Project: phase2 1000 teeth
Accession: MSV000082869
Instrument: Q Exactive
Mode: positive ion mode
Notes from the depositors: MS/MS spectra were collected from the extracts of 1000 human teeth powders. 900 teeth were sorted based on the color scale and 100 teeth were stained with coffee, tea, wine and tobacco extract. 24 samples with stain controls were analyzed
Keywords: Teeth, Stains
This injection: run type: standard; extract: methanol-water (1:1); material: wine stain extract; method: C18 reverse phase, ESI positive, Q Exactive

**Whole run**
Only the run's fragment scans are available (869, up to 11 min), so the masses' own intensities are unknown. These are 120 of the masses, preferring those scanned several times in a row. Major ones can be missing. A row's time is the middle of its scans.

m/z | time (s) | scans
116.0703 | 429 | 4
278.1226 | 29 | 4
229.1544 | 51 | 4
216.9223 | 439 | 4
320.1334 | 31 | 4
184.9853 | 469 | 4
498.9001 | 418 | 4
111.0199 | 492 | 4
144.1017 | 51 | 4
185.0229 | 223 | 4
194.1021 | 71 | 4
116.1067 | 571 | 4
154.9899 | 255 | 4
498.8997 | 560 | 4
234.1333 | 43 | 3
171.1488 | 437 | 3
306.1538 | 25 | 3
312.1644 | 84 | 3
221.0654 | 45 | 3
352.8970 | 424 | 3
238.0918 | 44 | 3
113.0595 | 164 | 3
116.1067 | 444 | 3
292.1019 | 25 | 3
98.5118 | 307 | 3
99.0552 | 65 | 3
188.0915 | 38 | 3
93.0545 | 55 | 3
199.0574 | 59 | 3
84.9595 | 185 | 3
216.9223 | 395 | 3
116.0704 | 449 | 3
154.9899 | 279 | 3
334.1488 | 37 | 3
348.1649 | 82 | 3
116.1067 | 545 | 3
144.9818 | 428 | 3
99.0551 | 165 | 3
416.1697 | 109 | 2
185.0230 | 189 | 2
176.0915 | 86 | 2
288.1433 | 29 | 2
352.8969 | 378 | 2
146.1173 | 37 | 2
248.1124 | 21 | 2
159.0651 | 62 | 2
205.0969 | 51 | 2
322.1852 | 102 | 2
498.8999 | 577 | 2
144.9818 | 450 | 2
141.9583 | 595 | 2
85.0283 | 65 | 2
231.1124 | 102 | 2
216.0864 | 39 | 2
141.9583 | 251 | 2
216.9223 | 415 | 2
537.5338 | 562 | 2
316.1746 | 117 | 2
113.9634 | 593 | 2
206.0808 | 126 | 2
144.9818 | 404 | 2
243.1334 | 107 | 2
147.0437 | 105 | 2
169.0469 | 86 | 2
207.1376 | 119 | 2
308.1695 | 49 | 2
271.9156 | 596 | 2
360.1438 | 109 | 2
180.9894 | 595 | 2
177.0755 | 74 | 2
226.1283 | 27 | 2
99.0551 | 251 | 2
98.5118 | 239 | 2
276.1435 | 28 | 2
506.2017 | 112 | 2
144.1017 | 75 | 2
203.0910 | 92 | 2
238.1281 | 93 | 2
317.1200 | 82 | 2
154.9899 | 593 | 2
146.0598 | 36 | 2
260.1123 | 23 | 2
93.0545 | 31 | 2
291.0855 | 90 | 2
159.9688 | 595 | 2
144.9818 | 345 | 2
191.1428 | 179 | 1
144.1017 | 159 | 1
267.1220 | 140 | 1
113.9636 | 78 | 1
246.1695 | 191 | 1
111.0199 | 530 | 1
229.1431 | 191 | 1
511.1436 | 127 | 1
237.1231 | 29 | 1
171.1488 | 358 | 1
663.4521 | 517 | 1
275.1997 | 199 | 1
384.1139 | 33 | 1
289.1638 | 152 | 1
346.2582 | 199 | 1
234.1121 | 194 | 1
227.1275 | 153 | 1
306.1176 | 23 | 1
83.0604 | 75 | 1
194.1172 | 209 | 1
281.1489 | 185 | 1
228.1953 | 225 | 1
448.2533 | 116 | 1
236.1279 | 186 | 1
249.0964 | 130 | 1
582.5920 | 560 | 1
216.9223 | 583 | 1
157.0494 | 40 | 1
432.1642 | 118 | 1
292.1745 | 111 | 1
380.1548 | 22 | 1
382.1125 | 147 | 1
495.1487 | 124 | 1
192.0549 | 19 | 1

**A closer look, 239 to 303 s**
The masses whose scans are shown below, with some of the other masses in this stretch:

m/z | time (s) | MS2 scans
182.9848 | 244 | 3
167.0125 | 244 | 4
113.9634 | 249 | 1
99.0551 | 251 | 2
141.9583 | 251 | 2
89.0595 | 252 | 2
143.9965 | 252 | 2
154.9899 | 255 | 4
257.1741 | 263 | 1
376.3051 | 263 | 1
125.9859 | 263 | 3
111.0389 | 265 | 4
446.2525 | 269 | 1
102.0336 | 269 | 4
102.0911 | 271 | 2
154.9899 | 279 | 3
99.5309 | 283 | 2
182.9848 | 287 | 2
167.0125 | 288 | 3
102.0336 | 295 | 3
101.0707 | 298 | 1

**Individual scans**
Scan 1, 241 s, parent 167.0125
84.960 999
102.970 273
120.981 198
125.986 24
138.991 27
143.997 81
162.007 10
Likely inorganic or metal-containing ion.

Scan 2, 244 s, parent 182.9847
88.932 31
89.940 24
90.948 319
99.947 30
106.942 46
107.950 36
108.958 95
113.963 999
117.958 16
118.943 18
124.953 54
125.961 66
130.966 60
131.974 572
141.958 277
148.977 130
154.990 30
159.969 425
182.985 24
Probably not a sample metabolite as such: iron adduct ion, FeC5H7N2O2+.

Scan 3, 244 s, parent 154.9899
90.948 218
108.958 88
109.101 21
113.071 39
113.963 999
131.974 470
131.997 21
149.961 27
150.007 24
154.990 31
Likely inorganic or metal-containing ion.

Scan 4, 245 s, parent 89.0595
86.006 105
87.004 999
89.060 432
Best ion formula, uncertain: C4H9O2+. A better scan would help confirm this.

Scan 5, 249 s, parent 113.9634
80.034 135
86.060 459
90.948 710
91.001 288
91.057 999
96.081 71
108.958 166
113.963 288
No confident formula. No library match.

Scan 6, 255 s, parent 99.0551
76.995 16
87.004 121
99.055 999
Best ion formula, uncertain: C4H7N2O+. A better scan would help confirm this.

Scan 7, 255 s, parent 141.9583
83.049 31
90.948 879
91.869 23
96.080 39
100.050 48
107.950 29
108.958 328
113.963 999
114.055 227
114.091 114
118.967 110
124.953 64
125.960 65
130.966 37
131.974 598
Probably not a sample metabolite as such: iron adduct ion, FeC3H4NO2+.

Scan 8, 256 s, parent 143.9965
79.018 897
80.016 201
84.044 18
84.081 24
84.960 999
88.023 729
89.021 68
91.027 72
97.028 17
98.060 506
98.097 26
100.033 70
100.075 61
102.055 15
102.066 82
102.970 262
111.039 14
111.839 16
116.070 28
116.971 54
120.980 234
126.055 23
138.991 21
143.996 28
Low-mass fragments fit 79.018 C5H3O+. No confident formula. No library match.

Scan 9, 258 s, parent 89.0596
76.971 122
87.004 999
Best ion formula, uncertain: C4H9O2+. A better scan would help confirm this.

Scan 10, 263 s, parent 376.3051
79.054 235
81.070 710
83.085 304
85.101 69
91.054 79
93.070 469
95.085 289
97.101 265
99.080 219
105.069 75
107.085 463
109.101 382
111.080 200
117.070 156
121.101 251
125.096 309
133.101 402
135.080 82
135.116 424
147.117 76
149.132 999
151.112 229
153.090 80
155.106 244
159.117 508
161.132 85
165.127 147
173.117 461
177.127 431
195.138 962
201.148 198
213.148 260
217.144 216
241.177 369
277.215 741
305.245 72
C20H42NO5+; most likely C20H38O5 as [M+NH4]+. No structure assigned.
Peak assignments: 277.215 C18H29O2+; 217.144 C11H21O4+; 201.148 C11H21O3+; 195.138 C12H19O2+; 177.127 C12H17O+; 173.117 C9H17O3+; 165.127 C11H17O+; 161.132 C12H17+; 159.117 C12H15+; 155.106 C9H15O2+; 153.090 C9H13O2+; 151.112 C10H15O+; 149.132 C11H17+; 147.117 C11H15+; 135.116 C10H15+; 135.080 C9H11O+; 133.101 C10H13+; 125.096 C8H13O+; 121.101 C9H13+; 117.070 C9H9+; 111.080 C7H11O+; 109.101 C8H13+; 107.085 C8H11+; 105.069 C8H9+; 99.080 C6H11O+; 97.101 C7H13+; 95.085 C7H11+; 93.070 C7H9+; 91.054 C7H7+; 85.101 C6H13+; 83.085 C6H11+; 81.070 C6H9+; 79.054 C6H7+

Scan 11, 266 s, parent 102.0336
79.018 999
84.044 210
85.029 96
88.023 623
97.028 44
No confident formula. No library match.

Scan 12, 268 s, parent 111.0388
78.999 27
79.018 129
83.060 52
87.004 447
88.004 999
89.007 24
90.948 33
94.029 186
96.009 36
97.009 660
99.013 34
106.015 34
No confident formula. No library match.

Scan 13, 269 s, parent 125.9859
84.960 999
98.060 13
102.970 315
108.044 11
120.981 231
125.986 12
Probably not a sample metabolite as such: calcium adduct ion, CaC3H4NO2+.

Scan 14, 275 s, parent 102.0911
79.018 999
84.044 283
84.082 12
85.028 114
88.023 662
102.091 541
Best ion formula, uncertain: C5H12NO+. Some main peaks are unassigned, so the spectrum may be mixed.

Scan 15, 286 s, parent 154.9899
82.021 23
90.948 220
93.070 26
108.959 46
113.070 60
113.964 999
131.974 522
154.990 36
Likely inorganic or metal-containing ion.

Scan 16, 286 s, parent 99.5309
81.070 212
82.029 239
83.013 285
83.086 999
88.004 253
No confident formula. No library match.

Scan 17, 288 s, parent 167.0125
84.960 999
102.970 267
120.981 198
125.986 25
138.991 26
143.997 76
Likely inorganic or metal-containing ion.

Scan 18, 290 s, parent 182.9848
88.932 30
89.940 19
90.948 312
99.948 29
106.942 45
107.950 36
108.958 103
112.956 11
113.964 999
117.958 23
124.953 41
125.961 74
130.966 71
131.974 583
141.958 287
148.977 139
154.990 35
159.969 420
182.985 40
Probably not a sample metabolite as such: iron adduct ion, FeC5H7N2O2+.

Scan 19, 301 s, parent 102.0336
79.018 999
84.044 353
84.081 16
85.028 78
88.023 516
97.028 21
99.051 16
No confident formula. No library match.

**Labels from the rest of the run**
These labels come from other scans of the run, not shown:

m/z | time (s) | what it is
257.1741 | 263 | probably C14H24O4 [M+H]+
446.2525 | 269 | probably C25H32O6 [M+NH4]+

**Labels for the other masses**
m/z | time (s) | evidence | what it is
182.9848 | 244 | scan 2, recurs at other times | probably an iron adduct ion (perhaps background, or a peak's tail)
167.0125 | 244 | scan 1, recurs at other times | probably an inorganic or metal-containing ion (perhaps background, or a peak's tail)
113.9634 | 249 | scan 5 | unassigned
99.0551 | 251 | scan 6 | tentatively C4H7N2O+
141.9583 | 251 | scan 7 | probably an iron adduct ion
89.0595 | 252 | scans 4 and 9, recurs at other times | tentatively C4H9O2+ (perhaps background, or a peak's tail)
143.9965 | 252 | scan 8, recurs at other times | unassigned (perhaps background, or a peak's tail)
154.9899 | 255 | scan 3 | probably an inorganic or metal-containing ion
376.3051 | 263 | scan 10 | probably C20H38O5 [M+NH4]+
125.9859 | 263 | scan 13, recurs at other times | probably a calcium adduct ion (perhaps background, or a peak's tail)
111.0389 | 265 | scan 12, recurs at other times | unassigned (perhaps background, or a peak's tail)
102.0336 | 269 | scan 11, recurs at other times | unassigned (perhaps background, or a peak's tail)
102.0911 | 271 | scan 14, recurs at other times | tentatively C5H12NO+ (the spectrum may be mixed) (perhaps background, or a peak's tail)
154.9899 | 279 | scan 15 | probably an inorganic or metal-containing ion
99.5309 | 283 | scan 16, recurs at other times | unassigned (perhaps background, or a peak's tail)
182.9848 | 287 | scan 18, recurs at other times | probably an iron adduct ion (perhaps background, or a peak's tail)
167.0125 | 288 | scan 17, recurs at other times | probably an inorganic or metal-containing ion (perhaps background, or a peak's tail)
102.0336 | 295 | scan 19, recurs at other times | unassigned (perhaps background, or a peak's tail)
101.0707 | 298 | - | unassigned